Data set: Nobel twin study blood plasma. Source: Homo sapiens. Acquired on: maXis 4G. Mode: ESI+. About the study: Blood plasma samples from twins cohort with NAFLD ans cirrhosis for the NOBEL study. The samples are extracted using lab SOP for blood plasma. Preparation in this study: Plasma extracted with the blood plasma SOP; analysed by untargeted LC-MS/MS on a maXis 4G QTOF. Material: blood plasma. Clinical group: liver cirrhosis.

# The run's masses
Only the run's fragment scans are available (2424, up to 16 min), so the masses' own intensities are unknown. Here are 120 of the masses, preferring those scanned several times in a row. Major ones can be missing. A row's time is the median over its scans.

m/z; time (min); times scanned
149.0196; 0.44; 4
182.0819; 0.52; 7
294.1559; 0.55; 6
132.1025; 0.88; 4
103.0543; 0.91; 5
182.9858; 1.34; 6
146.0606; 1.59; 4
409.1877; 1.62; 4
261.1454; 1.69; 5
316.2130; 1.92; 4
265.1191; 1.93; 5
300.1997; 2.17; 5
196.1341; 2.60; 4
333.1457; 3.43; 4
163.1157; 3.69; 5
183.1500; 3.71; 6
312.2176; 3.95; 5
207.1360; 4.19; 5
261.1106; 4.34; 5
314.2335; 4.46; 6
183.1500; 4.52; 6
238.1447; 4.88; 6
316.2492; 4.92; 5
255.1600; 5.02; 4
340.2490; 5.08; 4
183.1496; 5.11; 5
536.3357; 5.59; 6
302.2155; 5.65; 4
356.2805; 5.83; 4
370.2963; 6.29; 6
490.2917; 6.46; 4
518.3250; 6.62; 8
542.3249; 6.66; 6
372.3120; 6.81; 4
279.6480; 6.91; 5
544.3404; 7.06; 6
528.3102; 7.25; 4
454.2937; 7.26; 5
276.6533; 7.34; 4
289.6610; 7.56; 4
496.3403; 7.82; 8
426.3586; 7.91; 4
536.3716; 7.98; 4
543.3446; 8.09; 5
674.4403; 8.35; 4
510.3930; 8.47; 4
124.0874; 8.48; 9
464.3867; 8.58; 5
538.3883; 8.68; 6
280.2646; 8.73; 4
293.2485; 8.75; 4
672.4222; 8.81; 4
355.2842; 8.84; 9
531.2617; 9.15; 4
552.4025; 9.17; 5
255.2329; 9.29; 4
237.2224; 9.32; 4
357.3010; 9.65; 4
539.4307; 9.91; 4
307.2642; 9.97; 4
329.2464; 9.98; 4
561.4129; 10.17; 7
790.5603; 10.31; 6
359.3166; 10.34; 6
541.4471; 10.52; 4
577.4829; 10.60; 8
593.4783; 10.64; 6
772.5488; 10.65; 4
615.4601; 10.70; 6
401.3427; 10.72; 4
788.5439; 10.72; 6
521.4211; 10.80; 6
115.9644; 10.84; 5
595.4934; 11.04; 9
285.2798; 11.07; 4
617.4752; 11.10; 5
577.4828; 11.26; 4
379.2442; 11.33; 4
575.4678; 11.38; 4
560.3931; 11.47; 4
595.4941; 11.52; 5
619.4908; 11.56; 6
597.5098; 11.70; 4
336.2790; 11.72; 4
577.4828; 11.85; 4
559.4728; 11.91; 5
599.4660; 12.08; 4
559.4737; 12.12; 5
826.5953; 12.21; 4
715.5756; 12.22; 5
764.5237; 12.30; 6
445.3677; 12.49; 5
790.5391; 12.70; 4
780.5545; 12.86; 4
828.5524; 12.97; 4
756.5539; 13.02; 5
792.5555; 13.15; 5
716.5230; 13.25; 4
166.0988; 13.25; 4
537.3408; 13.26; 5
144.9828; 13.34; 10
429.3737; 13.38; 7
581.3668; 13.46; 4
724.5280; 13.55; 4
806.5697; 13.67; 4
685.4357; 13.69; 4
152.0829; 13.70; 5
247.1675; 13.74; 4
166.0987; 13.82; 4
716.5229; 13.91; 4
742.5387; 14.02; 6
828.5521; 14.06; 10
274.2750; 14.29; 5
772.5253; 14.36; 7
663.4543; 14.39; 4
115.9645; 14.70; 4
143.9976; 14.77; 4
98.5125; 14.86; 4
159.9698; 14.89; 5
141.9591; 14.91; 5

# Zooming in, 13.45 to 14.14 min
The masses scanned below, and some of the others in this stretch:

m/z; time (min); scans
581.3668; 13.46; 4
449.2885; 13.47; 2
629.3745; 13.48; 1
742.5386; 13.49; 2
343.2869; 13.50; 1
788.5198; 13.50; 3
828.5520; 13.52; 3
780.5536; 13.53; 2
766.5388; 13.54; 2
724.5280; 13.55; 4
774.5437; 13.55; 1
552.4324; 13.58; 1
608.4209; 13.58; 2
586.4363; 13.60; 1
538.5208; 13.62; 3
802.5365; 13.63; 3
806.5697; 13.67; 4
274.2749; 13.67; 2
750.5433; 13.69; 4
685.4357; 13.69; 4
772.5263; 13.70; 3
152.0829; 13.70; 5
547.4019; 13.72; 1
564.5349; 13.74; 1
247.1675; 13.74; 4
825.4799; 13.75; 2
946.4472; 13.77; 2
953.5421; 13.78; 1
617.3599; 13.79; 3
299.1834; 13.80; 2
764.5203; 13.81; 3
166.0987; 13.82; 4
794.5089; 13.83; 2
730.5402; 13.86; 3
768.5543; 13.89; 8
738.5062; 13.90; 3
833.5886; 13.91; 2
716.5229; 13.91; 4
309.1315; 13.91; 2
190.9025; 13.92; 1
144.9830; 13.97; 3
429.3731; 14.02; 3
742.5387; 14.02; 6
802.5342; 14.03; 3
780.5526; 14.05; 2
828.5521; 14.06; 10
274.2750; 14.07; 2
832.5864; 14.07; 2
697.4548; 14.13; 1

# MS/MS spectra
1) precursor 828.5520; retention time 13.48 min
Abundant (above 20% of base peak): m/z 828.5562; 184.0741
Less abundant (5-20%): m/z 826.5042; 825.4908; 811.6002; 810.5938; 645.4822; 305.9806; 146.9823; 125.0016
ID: Probably PC 40:9, C48H78NO8P, as [M+H]+.
Annotated peaks: 184.0741 C5H15NO4P+; 828.5562 C48H79NO8P+ (precursor)

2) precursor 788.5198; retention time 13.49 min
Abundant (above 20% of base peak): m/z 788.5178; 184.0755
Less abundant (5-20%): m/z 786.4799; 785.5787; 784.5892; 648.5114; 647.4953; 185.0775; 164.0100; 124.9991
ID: Tentative composition C43H76NNaO8P+.
Annotated peaks: 184.0755 C12H10NO+

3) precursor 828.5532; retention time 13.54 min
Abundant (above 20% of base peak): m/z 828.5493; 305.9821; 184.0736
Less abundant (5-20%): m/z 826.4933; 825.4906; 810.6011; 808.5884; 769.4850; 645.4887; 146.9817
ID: Probably PC 40:9, C48H78NO8P, as [M+H]+.
Annotated peaks: 184.0736 C5H15NO4P+; 769.4850 C45H70O8P+ (C3H9N lost); 828.5493 C48H79NO8P+ (precursor)

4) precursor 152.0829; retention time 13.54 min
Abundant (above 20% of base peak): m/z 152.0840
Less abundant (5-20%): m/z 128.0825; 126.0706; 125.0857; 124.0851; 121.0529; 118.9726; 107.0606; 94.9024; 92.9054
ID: Neutral losses: CH3NO to 107.0606. Fragments with one fitting formula: 107.0606 C6H7N2+. No formula scored well. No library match.

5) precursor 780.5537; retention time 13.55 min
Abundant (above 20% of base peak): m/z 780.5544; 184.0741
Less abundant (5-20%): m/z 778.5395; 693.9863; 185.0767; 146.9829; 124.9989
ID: Likely formula C44H78NO8P ([M+H]+, ion C44H79NO8P+). Class: Glycerophospholipids. A better scan would help confirm this.
Annotated peaks: 184.0741 C5H15NO4P+; 780.5544 C44H79NO8P+ (precursor)

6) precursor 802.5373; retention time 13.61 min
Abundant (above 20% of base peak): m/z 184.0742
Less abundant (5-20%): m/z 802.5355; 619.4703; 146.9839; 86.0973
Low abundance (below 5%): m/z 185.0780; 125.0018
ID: Tentative composition C44H78NNaO8P+. Class: Glycerophospholipids.
Annotated peaks: 86.0973 C5H12N+; 146.9839 C4H4O4P+; 802.5355 C44H78NNaO8P+ (precursor)

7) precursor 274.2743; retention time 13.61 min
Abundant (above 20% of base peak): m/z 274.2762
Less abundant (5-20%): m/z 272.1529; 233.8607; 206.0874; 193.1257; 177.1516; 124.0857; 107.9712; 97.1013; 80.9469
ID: Tentative composition C16H36NO2+. A better scan would help confirm this.

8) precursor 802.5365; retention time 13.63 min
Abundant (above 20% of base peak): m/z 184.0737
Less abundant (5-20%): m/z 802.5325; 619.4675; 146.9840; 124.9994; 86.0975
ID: Tentative composition C44H78NNaO8P+. Class: Glycerophospholipids.
Annotated peaks: 86.0975 C5H12N+; 146.9840 C4H4O4P+; 802.5325 C44H78NNaO8P+ (precursor)

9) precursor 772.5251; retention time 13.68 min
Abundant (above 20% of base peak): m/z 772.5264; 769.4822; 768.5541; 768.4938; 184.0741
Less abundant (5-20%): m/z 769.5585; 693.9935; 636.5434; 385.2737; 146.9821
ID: Composition C43H76NNaO7P+; not identified further. Class: Glycerophospholipids. This ion alone may not settle the call.
Annotated peaks: 146.9821 C2H5NaO4P+; 636.5434 C41H73NaO3+•; 772.5264 C43H76NNaO7P+ (precursor)

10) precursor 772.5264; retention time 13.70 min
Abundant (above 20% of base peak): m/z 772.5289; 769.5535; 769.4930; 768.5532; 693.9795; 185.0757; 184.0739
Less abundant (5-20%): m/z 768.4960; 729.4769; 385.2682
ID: Tentative composition C45H75NO7P+. A better scan would help confirm this.

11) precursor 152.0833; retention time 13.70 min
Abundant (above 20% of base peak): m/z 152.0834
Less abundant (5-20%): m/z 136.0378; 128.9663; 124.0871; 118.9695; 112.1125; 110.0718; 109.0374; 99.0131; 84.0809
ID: Neutral losses: C2H2O to 110.0718. Fragments with one fitting formula: 124.0871 C6H10N3+, 84.0809 C5H10N+. Often a marker: 84.0809 (lysine or pipecolate immonium); isomers are possible. No formula scored well. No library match.

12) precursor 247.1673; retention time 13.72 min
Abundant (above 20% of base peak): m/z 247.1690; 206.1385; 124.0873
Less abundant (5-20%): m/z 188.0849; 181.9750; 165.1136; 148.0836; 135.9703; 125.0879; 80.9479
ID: Tentative composition C12H19N6+. A better scan would help confirm this.
Annotated peaks: 124.0873 C6H10N3+; 165.1136 C8H13N4+ (C4H6N2 lost); 247.1690 C12H19N6+ (precursor)

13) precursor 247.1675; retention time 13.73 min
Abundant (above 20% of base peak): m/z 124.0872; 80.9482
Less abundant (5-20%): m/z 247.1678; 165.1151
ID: Composition C12H19N6+; not identified further. A better scan would help confirm this.
Annotated peaks: 124.0872 C6H10N3+; 247.1678 C12H19N6+ (precursor)

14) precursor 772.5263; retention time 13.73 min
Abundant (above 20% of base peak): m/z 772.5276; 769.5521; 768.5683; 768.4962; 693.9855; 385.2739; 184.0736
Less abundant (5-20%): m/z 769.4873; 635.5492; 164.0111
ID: Tentative composition C43H76NNaO7P+. A better scan would help confirm this.

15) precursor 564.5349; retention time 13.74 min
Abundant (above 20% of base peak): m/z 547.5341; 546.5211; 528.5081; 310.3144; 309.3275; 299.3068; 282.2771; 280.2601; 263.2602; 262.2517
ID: Composition C36H70NO3+; not identified further.

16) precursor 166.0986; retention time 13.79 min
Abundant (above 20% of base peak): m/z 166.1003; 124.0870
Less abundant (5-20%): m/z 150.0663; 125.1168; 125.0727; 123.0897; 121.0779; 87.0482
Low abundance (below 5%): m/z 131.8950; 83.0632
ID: Neutral losses: C2H2O to 124.0870, CH3NO to 121.0779. Fragments with one fitting formula: 124.0870 C6H10N3+. No formula scored well. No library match.

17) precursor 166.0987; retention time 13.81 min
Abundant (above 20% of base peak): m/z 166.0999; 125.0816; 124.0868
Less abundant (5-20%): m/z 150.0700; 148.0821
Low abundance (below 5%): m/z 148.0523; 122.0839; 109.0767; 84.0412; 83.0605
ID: Fragments with one fitting formula: 124.0868 C6H10N3+, 109.0767 C6H9N2+, 83.0605 C4H7N2+. No formula scored well. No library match.

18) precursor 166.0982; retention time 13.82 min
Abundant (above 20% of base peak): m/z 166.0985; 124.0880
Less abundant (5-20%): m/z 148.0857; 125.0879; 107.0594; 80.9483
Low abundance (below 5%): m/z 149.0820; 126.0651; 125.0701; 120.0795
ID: Tentative composition C8H12N3O+.

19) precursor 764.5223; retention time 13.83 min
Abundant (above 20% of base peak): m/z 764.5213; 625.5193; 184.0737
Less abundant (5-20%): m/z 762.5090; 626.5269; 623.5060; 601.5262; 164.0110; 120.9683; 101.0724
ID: Composition C41H76NNaO8P+; not identified further. This ion alone may not settle the call.

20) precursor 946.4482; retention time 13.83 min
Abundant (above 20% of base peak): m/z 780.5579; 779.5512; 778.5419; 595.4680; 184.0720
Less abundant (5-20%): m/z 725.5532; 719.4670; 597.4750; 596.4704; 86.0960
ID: Fragments with one fitting formula: 86.0960 C5H12N+. No formula scored well. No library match.

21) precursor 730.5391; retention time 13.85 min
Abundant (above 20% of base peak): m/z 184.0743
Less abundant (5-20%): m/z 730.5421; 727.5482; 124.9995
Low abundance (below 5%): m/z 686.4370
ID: [M+H]+ of PC 32:2, C40H76NO8P (rule-based lipid annotation). Sum composition; the individual chains are not resolved.
Annotated peaks: 124.9995 C2H6O4P+; 184.0743 C5H15NO4P+; 730.5421 C40H77NO8P+ (precursor)

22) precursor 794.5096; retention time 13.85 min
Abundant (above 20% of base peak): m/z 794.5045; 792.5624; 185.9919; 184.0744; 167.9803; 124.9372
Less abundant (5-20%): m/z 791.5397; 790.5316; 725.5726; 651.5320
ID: No formula scored well. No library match.

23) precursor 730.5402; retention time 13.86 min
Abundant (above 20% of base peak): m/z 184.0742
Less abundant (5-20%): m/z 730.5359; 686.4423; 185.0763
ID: Level 3: PC 32:2 | C40H76NO8P | [M+H]+.
Annotated peaks: 184.0742 C5H15NO4P+; 730.5359 C40H77NO8P+ (precursor)

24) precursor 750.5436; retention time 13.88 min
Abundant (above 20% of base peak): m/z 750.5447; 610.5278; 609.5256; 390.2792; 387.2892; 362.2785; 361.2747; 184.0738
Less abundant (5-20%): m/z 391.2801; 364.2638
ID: Composition C43H77NO7P+; not identified further. Class: Glycerophospholipids.
Annotated peaks: 184.0738 C5H15NO4P+; 361.2747 C23H37O3+; 387.2892 C25H39O3+; 609.5256 C41H69O3+; 750.5447 C43H77NO7P+ (precursor)

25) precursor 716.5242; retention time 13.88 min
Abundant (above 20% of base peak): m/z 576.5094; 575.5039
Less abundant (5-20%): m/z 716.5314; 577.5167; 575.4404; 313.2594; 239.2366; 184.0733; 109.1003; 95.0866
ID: Composition C39H75NO8P+; not identified further. Class: Glycerophospholipids.
Annotated peaks: 95.0866 C7H11+; 184.0733 C5H15NO4P+; 239.2366 C16H31O+; 575.5039 C37H67O4+; 716.5314 C39H75NO8P+ (precursor)

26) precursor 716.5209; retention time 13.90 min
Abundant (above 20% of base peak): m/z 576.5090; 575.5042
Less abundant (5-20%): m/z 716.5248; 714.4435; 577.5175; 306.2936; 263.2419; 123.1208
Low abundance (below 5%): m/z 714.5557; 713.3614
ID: phosphatidylethanolamine; PE 34:2; C39H74NO8P; [M+H]+.
Annotated peaks: 575.5042 C37H67O4+; 577.5175 C37H69O4+; 716.5248 C39H75NO8P+ (precursor)

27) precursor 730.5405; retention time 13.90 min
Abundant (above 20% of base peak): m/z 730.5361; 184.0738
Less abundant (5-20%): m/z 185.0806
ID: Likely formula C40H76NO8P ([M+H]+, ion C40H77NO8P+). Class: Glycerophospholipids.
Annotated peaks: 184.0738 C5H15NO4P+; 185.0806 C9H13O4+; 730.5361 C40H77NO8P+ (precursor)

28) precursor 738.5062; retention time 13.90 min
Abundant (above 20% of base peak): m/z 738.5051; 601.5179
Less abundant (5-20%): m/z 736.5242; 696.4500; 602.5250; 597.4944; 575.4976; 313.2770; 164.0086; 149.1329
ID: Elutes with scan 26, and the two masses fit one molecule, C39H74NO8P, as [M+H]+ there and [M+Na]+ here. So this ion is probably C39H74NNaO8P+.
Annotated peaks: 149.1329 C11H17+; 164.0086 C2H8NNaO4P+; 601.5179 C37H70NaO4+; 738.5051 C39H74NNaO8P+ (precursor)

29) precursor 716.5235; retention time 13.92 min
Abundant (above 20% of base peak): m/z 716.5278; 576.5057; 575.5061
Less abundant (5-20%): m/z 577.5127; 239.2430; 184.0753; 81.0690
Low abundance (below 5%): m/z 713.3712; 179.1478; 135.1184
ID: Composition C39H75NO8P+; not identified further. Class: Glycerophospholipids.
Annotated peaks: 184.0753 C12H10NO+; 575.5061 C37H67O4+; 716.5278 C39H75NO8P+ (precursor)

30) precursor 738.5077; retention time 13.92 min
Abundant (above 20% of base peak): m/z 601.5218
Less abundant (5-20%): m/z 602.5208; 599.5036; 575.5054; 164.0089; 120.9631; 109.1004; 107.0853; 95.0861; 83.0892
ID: Comes out with scan 26, and together they fit one molecule, C39H74NO8P, as [M+H]+ there and [M+Na]+ here. From this scan alone: Tentative composition C41H73NO8P+. Class: Glycerophospholipids. A better scan would help confirm this.
Annotated peaks: 95.0861 C7H11+; 107.0853 C8H11+; 575.5054 C37H67O4+; 599.5036 C39H67O4+; 601.5218 C39H69O4+

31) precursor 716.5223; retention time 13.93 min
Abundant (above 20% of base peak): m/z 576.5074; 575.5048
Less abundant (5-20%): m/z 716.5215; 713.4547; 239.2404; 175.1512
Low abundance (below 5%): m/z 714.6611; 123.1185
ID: Lipid: PE 34:2 (C39H74NO8P, [M+H]+). Only the total of carbons and double bonds is known.
Annotated peaks: 575.5048 C37H67O4+; 716.5215 C39H75NO8P+ (precursor)

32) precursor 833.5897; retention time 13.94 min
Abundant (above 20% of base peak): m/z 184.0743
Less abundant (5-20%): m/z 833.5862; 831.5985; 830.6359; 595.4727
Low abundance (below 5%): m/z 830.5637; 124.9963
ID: Probably PC 40:7, C48H82NO8P, as [M+H]+. The selected precursor is its M+1 isotope peak.

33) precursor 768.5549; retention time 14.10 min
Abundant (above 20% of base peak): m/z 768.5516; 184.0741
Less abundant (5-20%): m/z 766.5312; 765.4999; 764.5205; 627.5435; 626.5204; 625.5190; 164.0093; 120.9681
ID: Composition C43H79NO8P+; not identified further.
Annotated peaks: 120.9681 C2H2O4P+; 184.0741 C5H15NO4P+; 768.5516 C43H79NO8P+ (precursor)

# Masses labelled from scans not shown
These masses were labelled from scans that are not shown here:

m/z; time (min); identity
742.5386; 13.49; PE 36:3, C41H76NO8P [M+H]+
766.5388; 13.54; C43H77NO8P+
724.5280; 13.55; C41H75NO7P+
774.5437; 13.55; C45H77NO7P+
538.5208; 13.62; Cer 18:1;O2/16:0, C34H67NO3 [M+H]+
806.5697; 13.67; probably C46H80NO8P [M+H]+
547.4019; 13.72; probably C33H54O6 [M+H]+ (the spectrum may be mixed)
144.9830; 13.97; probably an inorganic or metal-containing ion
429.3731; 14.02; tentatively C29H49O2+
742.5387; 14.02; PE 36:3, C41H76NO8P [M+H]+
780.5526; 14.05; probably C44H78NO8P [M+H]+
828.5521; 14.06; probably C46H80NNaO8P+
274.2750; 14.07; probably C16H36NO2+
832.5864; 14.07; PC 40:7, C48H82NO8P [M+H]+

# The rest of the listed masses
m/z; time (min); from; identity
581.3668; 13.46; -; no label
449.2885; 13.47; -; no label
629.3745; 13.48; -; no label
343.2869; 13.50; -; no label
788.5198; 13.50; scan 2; tentatively C43H76NNaO8P+
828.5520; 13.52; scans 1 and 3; likely PC 40:9, C48H78NO8P [M+H]+
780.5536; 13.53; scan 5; probably C44H78NO8P [M+H]+
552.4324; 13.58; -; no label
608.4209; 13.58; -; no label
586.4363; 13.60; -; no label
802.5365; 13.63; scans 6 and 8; tentatively C44H78NNaO8P+
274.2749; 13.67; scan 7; tentatively C16H36NO2+
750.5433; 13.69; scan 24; C43H77NO7P+
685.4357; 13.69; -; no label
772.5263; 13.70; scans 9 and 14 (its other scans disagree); probably C43H76NNaO7P+
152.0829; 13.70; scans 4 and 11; no label
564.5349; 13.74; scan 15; probably C36H70NO3+
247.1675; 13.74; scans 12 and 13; tentatively C12H19N6+
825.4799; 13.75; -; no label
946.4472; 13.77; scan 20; no label
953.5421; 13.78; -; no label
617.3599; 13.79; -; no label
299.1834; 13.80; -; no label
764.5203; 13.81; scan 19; probably C41H76NNaO8P+
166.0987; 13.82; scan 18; tentatively C8H12N3O+
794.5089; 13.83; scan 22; no label
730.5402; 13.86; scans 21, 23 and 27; PC 32:2, C40H76NO8P [M+H]+
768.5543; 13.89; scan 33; C43H79NO8P+
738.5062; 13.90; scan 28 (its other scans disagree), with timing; probably [M+Na]+ of the molecule that gives 716.5229 (PE 34:2)
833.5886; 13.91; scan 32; perhaps an isotope peak of C48H83NO8P+
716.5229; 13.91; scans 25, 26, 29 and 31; PE 34:2, C39H74NO8P [M+H]+
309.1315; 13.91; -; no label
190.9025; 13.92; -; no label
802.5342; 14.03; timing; probably [M+Na]+ of the molecule that gives 780.5526 (C44H78NO8P)
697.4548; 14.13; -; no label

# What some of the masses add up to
- At 13.91 min, 2 masses probably come from one molecule, PE 34:2 (C39H74NO8P): 716.5229 [M+H]+ and 738.5062 [M+Na]+.
- At 14.05 min, 2 masses probably come from one molecule, C44H78NO8P: 780.5526 [M+H]+ and 802.5342 [M+Na]+.